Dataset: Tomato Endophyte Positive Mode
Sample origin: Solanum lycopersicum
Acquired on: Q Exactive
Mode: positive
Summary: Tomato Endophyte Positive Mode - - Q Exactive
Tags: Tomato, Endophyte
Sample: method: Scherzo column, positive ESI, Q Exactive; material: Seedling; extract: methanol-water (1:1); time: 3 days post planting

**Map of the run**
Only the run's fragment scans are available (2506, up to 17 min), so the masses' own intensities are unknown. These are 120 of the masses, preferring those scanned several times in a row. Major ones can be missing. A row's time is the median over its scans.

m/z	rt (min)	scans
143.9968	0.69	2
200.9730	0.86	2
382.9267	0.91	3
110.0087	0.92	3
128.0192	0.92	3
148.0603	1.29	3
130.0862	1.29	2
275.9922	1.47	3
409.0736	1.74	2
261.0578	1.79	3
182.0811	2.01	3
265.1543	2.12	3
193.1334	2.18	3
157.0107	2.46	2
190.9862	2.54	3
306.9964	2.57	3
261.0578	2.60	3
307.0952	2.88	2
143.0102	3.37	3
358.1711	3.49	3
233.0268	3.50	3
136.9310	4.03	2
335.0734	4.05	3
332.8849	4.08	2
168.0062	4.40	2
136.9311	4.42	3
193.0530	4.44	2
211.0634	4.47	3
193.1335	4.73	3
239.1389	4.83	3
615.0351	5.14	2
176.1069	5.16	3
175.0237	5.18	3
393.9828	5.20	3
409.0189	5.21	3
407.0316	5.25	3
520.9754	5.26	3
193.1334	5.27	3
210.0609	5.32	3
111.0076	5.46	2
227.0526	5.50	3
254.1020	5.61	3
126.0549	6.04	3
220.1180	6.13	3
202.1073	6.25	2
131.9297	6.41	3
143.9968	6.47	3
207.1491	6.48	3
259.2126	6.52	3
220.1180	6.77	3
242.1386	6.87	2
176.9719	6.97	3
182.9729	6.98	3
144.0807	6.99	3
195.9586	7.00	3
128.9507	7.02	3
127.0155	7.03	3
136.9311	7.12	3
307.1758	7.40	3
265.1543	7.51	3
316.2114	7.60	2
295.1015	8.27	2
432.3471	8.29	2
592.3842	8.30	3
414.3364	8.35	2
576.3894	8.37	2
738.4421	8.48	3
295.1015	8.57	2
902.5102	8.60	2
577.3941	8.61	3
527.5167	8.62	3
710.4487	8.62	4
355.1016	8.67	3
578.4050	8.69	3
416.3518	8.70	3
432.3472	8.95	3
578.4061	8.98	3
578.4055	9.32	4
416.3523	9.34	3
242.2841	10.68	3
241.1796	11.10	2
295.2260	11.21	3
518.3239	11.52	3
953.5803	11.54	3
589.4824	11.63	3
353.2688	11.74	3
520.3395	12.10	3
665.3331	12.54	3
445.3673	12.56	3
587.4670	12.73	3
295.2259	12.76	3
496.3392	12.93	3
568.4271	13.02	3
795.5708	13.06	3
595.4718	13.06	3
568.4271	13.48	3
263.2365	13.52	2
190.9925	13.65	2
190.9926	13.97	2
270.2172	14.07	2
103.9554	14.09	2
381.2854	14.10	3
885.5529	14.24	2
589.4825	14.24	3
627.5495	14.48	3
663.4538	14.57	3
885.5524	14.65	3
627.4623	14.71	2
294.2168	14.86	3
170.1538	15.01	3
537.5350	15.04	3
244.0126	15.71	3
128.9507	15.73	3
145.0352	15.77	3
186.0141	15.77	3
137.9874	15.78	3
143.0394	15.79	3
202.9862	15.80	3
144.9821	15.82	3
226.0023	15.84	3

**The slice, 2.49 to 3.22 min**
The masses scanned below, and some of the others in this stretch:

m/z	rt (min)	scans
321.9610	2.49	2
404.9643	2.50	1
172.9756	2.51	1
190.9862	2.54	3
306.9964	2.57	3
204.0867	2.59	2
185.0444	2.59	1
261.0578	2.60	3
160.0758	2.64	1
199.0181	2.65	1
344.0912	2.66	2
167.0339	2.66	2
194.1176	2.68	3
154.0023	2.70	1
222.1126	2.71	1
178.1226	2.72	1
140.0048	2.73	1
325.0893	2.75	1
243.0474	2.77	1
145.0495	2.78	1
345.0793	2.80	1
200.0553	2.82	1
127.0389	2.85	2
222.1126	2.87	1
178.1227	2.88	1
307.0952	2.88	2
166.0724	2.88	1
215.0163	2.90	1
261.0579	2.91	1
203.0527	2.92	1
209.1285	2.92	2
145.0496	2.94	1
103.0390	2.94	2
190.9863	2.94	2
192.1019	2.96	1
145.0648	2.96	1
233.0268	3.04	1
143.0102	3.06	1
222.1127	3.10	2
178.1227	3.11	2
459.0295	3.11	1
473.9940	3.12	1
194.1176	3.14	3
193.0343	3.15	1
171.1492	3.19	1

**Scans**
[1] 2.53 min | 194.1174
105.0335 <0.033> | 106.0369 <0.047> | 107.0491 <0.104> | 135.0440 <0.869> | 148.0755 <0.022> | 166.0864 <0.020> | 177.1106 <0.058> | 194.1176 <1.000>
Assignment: The ion is C11H16NO2+.
Peaks:
107.0491: C7H7O+ (loss of C4H9NO)
135.0440: C8H7O2+ (loss of C3H9N)
194.1176: precursor

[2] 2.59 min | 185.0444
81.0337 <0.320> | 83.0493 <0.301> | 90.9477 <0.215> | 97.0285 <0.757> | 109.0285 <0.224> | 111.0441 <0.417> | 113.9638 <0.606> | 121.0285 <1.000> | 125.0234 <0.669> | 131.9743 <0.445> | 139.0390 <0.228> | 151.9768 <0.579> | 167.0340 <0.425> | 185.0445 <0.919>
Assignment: The ion is C8H9O5+.
Peaks:
81.0337: C5H5O+
83.0493: C5H7O+
97.0285: C5H5O2+ (loss of C3H4O3)
109.0285: C6H5O2+ (loss of C2H4O3)
111.0441: C6H7O2+ (loss of C2H2O3)
121.0285: C7H5O2+ (loss of CH2O2 + H2O)
125.0234: C6H5O3+ (loss of C2H4O2)
139.0390: C7H7O3+ (loss of CH2O2)
167.0340: C8H7O4+ (loss of H2O)
185.0445: precursor

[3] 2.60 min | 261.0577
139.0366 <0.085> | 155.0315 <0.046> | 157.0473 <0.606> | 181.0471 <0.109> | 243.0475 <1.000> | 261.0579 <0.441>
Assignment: C8H14NaO8+; most likely C8H14O8 as [M+Na]+. No structure assigned.
Peaks:
139.0366: C5H8NaO3+
155.0315: C5H8NaO4+
157.0473: C5H10NaO4+
181.0471: C7H10NaO4+ (loss of CH4O4)
243.0475: C8H12NaO7+ (loss of H2O)
261.0579: precursor
Candidates for C8H14O8 [M+Na]+, with the chance of each:
3-Deoxy-manno-oct-2-ulosonic acid, O=C(O)C1(O)CC(O)C(O)C(C(O)CO)O1: 29%
O=C(O)C1(O)CC(O)C(C(O)C(O)CO)O1: 4%
CC(O)C(O)C(O)C(O)C(O)C(=O)C(=O)O (in silico): 3%
none of these: 64%

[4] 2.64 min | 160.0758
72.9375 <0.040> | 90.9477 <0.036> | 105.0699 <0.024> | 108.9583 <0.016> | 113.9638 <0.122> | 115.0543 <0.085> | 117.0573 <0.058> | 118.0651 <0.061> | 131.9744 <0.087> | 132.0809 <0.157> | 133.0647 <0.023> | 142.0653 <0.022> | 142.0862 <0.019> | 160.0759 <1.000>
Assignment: The ion is C10H10NO+.
Peaks:
105.0699: C8H9+ (loss of C2HNO)
115.0543: C9H7+ (loss of CH3NO)
117.0573: C8H7N+•
118.0651: C8H8N+ (loss of C2H2O)
132.0809: C9H10N+ (loss of CO)
133.0647: C9H9O+ (loss of HCN)
142.0653: C10H8N+ (loss of H2O)
160.0759: precursor

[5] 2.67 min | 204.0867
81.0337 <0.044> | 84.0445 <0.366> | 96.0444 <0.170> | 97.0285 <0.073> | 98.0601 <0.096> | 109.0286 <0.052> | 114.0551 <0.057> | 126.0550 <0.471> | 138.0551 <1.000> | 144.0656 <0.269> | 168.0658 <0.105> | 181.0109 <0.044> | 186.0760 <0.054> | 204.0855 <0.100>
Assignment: Neutral formula C8H15NO6 ([M+H-H2O]+); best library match N-acetylglucosamine, SMILES CC(=O)NC1C(O)OC(CO)C(O)C1O. Ambiguous: N-Acetyl-D-Mannosamine (CC(=O)NC(C=O)C(O)C(O)C(O)CO) fits too.
Peaks:
81.0337: C5H5O+
84.0445: C4H6NO+
96.0444: C5H6NO+
97.0285: C5H5O2+
98.0601: C5H8NO+
109.0286: C6H5O2+
114.0551: C5H8NO2+ (loss of C3H6O3)
126.0550: C6H8NO2+ (loss of C2H6O3)
138.0551: C7H8NO2+
144.0656: C6H10NO3+ (loss of C2H4O2)
168.0658: C8H10NO3+ (loss of 2 H2O)
186.0760: C8H12NO4+ (loss of H2O)
204.0855: precursor

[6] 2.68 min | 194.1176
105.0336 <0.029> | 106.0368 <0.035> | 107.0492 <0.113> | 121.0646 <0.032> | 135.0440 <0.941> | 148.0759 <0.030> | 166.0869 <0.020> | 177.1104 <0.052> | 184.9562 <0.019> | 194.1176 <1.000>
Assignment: The ion is C11H16NO2+.
Peaks:
107.0492: C7H7O+ (loss of C4H9NO)
135.0440: C8H7O2+ (loss of C3H9N)
194.1176: precursor

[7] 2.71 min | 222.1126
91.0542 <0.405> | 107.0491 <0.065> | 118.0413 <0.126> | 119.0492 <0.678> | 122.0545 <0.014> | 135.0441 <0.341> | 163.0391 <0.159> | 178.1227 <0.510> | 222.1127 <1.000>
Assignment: The ion is C12H16NO3+.
Peaks:
91.0542: C7H7+
107.0491: C7H7O+
118.0413: C8H6O+•
119.0492: C8H7O+
135.0441: C8H7O2+ (loss of C4H9NO)
163.0391: C9H7O3+ (loss of C3H9N)
178.1227: C11H16NO+ (loss of CO2)
222.1127: precursor

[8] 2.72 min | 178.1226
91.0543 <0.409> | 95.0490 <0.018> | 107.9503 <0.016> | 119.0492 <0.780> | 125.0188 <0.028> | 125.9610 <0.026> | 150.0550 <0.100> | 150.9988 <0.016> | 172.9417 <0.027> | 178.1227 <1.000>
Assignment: The ion is C11H16NO+.
Peaks:
91.0543: C7H7+ (loss of C4H9NO)
119.0492: C8H7O+ (loss of C3H9N)
178.1227: precursor
Candidates for C11H16NO [M]+, with the chance of each:
[(E)-2-(4-hydroxyphenyl)ethenyl]-trimethylazanium, C[N+](C)(C)C=Cc1ccc(O)cc1: 12%
trimethyl(phenacyl)azanium, C[N+](C)(C)CC(=O)c1ccccc1: 10%
trimethyl-(4-methylbenzoyl)azanium, Cc1ccc(C(=O)[N+](C)(C)C)cc1: 6%
(2-formylphenyl)methyl-trimethylazanium, C[N+](C)(C)Cc1ccccc1C=O: 5%
none of these: 67%

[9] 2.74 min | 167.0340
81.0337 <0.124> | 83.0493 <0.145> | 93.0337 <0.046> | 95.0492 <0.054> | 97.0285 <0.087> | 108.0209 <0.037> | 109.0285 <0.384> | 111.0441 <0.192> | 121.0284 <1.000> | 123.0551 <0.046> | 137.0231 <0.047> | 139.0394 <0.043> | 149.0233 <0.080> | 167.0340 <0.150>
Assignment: The ion is C8H7O4+.
Peaks:
81.0337: C5H5O+ (loss of C3H2O3)
83.0493: C5H7O+ (loss of C3O3)
93.0337: C6H5O+ (loss of C2H2O3)
95.0492: C6H7O+ (loss of C2O3)
97.0285: C5H5O2+ (loss of C3H2O2)
109.0285: C6H5O2+ (loss of C2H2O2)
111.0441: C6H7O2+ (loss of C2O2)
121.0284: C7H5O2+ (loss of CH2O2)
137.0231: C7H5O3+ (loss of CH2O)
139.0394: C7H7O3+ (loss of CO)
149.0233: C8H5O3+ (loss of H2O)
167.0340: precursor

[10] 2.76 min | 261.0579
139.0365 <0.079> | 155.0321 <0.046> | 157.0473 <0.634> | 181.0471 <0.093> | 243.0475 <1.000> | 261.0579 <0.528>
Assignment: C8H14NaO8+; most likely C8H14O8 as [M+Na]+. No structure assigned.
Peaks:
139.0365: C5H8NaO3+
155.0321: C5H8NaO4+
157.0473: C5H10NaO4+
181.0471: C7H10NaO4+ (loss of CH4O4)
243.0475: C8H12NaO7+ (loss of H2O)
261.0579: precursor
Candidates for C8H14O8 [M+Na]+, with the chance of each:
3-Deoxy-manno-oct-2-ulosonic acid, O=C(O)C1(O)CC(O)C(O)C(C(O)CO)O1: 29%
O=C(O)C1(O)CC(O)C(C(O)C(O)CO)O1: 4%
CC(O)C(O)C(O)C(O)C(O)C(=O)C(=O)O (in silico): 3%
none of these: 64%

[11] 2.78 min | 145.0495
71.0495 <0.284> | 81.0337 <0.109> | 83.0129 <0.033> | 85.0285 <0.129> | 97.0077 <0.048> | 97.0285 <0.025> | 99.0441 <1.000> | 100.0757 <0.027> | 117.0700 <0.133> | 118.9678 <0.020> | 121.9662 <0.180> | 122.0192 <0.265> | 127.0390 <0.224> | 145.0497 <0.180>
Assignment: The ion is C6H9O4+.
Peaks:
71.0495: C4H7O+ (loss of C2H2O3)
81.0337: C5H5O+ (loss of CH2O2 + H2O)
85.0285: C4H5O2+ (loss of C2H4O2)
99.0441: C5H7O2+ (loss of CH2O2)
127.0390: C6H7O3+ (loss of H2O)
145.0497: precursor

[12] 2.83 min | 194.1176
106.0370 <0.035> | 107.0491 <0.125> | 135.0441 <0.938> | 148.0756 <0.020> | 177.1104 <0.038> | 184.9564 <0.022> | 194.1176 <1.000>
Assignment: The ion is C11H16NO2+.
Peaks:
107.0491: C7H7O+ (loss of C4H9NO)
135.0441: C8H7O2+ (loss of C3H9N)
194.1176: precursor

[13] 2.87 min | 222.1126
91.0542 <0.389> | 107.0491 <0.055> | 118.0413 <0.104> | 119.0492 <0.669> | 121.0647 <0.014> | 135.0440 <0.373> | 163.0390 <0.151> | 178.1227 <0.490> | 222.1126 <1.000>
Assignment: The ion is C12H16NO3+.
Peaks:
91.0542: C7H7+
107.0491: C7H7O+
118.0413: C8H6O+•
119.0492: C8H7O+
135.0440: C8H7O2+ (loss of C4H9NO)
163.0390: C9H7O3+ (loss of C3H9N)
178.1227: C11H16NO+ (loss of CO2)
222.1126: precursor

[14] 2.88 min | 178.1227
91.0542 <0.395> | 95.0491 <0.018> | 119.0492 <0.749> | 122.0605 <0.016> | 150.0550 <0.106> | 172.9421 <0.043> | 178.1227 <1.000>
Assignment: The ion is C11H16NO+.
Peaks:
91.0542: C7H7+ (loss of C4H9NO)
119.0492: C8H7O+ (loss of C3H9N)
178.1227: precursor
Candidates for C11H16NO [M]+, with the chance of each:
[(E)-2-(4-hydroxyphenyl)ethenyl]-trimethylazanium, C[N+](C)(C)C=Cc1ccc(O)cc1: 12%
trimethyl(phenacyl)azanium, C[N+](C)(C)CC(=O)c1ccccc1: 10%
trimethyl-(4-methylbenzoyl)azanium, Cc1ccc(C(=O)[N+](C)(C)C)cc1: 6%
(2-formylphenyl)methyl-trimethylazanium, C[N+](C)(C)Cc1ccccc1C=O: 5%
none of these: 67%

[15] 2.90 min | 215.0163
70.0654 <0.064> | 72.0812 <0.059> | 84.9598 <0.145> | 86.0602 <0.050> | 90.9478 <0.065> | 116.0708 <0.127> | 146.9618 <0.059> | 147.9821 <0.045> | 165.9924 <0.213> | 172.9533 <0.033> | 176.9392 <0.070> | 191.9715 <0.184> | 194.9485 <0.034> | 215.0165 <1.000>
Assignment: Reads as inorganic or metal-containing ion. This scan alone may not settle the call.

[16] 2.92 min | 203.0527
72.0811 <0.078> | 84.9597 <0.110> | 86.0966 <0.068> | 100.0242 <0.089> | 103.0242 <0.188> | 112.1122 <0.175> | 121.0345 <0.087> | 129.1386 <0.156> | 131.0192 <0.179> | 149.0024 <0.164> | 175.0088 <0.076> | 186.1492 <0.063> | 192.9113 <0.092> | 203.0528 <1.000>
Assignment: Formula: undetermined. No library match.

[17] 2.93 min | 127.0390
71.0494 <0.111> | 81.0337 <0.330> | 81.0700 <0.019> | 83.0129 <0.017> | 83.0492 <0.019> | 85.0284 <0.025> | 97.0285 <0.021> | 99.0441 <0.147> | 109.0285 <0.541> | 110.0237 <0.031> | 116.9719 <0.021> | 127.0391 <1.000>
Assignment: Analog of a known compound (Cc1cc(O)c(C)o1); mass difference +13.9793, +O -H2. That gives C6H6O3 ([M+H]+). Probably CH2 oxidized to a carbonyl; the site is not known. The scaffold is a hypothesis.
Peaks:
71.0494: C4H7O+ (loss of C2O2)
81.0337: C5H5O+ (loss of CH2O2)
83.0129: C4H3O2+ (loss of C2H4O)
85.0284: C4H5O2+ (loss of C2H2O)
99.0441: C5H7O2+ (loss of CO)
109.0285: C6H5O2+ (loss of H2O)
127.0391: precursor

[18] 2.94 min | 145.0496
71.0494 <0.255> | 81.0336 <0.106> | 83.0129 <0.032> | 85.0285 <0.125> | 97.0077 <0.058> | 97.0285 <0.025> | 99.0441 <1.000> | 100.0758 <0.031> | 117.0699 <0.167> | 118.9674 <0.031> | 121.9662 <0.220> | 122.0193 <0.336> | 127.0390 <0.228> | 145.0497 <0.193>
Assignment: The ion is C6H9O4+.
Peaks:
71.0494: C4H7O+ (loss of C2H2O3)
81.0336: C5H5O+ (loss of CH2O2 + H2O)
85.0285: C4H5O2+ (loss of C2H4O2)
99.0441: C5H7O2+ (loss of CH2O2)
127.0390: C6H7O3+ (loss of H2O)
145.0497: precursor

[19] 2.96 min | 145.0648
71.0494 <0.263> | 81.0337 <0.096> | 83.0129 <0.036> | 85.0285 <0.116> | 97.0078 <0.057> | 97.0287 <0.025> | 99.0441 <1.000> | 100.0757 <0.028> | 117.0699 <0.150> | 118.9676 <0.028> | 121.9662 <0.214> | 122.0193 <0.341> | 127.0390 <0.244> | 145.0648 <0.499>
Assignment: Ion formula probably C10H9O+. This spectrum alone may not be enough to confirm it. Some main peaks are unassigned, so the spectrum may be mixed.

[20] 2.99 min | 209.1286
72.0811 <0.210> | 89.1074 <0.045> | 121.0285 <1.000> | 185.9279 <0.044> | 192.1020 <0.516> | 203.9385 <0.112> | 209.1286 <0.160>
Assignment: The ion is C11H17N2O2+.
Peaks:
72.0811: C4H10N+
89.1074: C4H13N2+
121.0285: C7H5O2+ (loss of C4H12N2)
192.1020: C11H14NO2+ (loss of NH3)
209.1286: precursor

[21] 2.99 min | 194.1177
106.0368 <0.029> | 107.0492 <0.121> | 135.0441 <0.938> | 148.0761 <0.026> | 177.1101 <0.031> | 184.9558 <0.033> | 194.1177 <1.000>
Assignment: The ion is C11H16NO2+.
Peaks:
107.0492: C7H7O+ (loss of C4H9NO)
135.0441: C8H7O2+ (loss of C3H9N)
194.1177: precursor

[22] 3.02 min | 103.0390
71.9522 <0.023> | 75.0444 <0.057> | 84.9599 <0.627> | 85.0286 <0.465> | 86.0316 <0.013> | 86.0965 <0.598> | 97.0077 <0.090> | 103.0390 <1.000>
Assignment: Precursor loses H2O to 85.0286. Fragments with one fitting formula: 85.0286 C4H5O2+, 75.0444 C3H7O2+. Formula: undetermined. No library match.

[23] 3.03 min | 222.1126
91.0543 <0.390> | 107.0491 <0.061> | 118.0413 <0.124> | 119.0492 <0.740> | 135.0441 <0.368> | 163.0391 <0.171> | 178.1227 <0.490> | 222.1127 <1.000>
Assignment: The ion is C12H16NO3+.
Peaks:
91.0543: C7H7+
107.0491: C7H7O+
118.0413: C8H6O+•
119.0492: C8H7O+
135.0441: C8H7O2+ (loss of C4H9NO)
163.0391: C9H7O3+ (loss of C3H9N)
178.1227: C11H16NO+ (loss of CO2)
222.1127: precursor

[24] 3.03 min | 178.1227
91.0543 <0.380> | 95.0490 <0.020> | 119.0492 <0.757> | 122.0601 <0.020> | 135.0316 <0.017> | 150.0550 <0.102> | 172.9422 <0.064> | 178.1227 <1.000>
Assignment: The ion is C11H16NO+.
Peaks:
91.0543: C7H7+ (loss of C4H9NO)
119.0492: C8H7O+ (loss of C3H9N)
178.1227: precursor
Candidates for C11H16NO [M]+, with the chance of each:
[(E)-2-(4-hydroxyphenyl)ethenyl]-trimethylazanium, C[N+](C)(C)C=Cc1ccc(O)cc1: 12%
trimethyl(phenacyl)azanium, C[N+](C)(C)CC(=O)c1ccccc1: 10%
trimethyl-(4-methylbenzoyl)azanium, Cc1ccc(C(=O)[N+](C)(C)C)cc1: 6%
(2-formylphenyl)methyl-trimethylazanium, C[N+](C)(C)Cc1ccccc1C=O: 5%
none of these: 67%

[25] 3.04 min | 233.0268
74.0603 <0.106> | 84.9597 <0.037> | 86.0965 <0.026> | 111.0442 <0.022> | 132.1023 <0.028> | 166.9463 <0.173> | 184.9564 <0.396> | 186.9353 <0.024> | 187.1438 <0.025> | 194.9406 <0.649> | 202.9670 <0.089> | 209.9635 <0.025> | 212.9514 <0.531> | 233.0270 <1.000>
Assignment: Reads as inorganic or metal-containing ion.

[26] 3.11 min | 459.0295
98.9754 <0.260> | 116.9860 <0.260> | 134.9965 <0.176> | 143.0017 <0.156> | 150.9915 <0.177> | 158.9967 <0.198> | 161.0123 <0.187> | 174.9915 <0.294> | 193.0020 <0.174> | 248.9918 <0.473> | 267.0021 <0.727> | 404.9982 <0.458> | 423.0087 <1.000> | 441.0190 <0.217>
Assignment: Precursor loses H2O to 441.0190, 2 H2O to 423.0087, 3 H2O to 404.9982. Formula: undetermined. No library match.

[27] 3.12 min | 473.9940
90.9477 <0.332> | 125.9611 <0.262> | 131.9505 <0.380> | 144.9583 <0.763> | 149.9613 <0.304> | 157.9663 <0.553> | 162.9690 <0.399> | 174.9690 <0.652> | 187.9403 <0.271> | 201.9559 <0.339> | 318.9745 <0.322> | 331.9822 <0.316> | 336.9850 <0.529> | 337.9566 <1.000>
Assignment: Reads as inorganic or metal-containing ion.

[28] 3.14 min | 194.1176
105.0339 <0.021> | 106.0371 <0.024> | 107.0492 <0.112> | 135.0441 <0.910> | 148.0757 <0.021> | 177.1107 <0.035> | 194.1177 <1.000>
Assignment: The ion is C11H16NO2+.
Peaks:
107.0492: C7H7O+ (loss of C4H9NO)
135.0441: C8H7O2+ (loss of C3H9N)
194.1177: precursor

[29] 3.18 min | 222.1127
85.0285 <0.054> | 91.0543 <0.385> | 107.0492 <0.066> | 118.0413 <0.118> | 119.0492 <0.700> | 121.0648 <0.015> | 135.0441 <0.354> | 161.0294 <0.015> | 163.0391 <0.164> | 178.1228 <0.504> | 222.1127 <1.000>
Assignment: The ion is C12H16NO3+.
Peaks:
85.0285: C4H5O2+
91.0543: C7H7+
107.0492: C7H7O+
118.0413: C8H6O+•
119.0492: C8H7O+
135.0441: C8H7O2+ (loss of C4H9NO)
163.0391: C9H7O3+ (loss of C3H9N)
178.1228: C11H16NO+ (loss of CO2)
222.1127: precursor

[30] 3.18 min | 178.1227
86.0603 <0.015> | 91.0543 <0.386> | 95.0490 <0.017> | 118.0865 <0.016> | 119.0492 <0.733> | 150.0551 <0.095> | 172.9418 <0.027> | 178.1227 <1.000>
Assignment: The ion is C11H16NO+.
Peaks:
91.0543: C7H7+ (loss of C4H9NO)
119.0492: C8H7O+ (loss of C3H9N)
178.1227: precursor
Candidates for C11H16NO [M]+, with the chance of each:
[(E)-2-(4-hydroxyphenyl)ethenyl]-trimethylazanium, C[N+](C)(C)C=Cc1ccc(O)cc1: 12%
trimethyl(phenacyl)azanium, C[N+](C)(C)CC(=O)c1ccccc1: 10%
trimethyl-(4-methylbenzoyl)azanium, Cc1ccc(C(=O)[N+](C)(C)C)cc1: 6%
(2-formylphenyl)methyl-trimethylazanium, C[N+](C)(C)Cc1ccccc1C=O: 5%
none of these: 67%

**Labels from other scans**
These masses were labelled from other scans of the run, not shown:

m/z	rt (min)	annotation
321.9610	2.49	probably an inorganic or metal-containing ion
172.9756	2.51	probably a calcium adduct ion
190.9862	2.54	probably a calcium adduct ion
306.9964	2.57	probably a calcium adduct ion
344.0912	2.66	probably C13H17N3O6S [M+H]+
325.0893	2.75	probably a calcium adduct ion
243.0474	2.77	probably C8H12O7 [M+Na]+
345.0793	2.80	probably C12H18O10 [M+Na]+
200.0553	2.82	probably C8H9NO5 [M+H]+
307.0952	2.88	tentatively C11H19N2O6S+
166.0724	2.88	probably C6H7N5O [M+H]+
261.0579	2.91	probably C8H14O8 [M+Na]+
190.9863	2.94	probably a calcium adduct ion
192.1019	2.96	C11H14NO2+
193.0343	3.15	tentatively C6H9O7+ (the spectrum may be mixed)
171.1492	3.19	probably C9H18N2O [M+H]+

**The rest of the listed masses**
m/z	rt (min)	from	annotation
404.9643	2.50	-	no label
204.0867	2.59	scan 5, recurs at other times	putatively N-acetylglucosamine or an isomer, C8H15NO6 [M+H-H2O]+ (perhaps background, or a peak's tail)
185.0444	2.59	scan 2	C8H9O5+
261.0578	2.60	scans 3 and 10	probably C8H14O8 [M+Na]+
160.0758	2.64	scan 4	C10H10NO+
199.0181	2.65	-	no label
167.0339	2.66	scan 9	C8H7O4+
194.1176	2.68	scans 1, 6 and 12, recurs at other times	C11H16NO2+ (perhaps background, or a peak's tail)
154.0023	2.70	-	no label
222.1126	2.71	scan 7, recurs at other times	C12H16NO3+ (perhaps background, or a peak's tail)
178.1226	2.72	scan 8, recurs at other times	C11H16NO+ (perhaps background, or a peak's tail)
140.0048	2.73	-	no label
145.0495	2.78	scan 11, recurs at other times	C6H9O4+ (perhaps background, or a peak's tail)
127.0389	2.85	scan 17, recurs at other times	probably C6H6O3 [M+H]+ (perhaps background, or a peak's tail)
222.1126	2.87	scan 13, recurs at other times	C12H16NO3+ (perhaps background, or a peak's tail)
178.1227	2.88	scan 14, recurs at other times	C11H16NO+ (perhaps background, or a peak's tail)
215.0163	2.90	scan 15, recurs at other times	probably an inorganic or metal-containing ion (perhaps background, or a peak's tail)
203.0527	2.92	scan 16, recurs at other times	no label (perhaps background, or a peak's tail)
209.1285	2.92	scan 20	C11H17N2O2+
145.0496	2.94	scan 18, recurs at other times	C6H9O4+ (perhaps background, or a peak's tail)
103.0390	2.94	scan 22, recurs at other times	no label (perhaps background, or a peak's tail)
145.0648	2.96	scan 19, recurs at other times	tentatively C10H9O+ (the spectrum may be mixed) (perhaps background, or a peak's tail)
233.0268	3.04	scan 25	probably an inorganic or metal-containing ion
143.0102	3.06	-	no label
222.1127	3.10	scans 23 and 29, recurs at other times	C12H16NO3+ (perhaps background, or a peak's tail)
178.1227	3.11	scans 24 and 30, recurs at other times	C11H16NO+ (perhaps background, or a peak's tail)
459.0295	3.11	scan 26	no label
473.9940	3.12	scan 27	probably an inorganic or metal-containing ion
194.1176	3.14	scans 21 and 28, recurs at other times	C11H16NO2+ (perhaps background, or a peak's tail)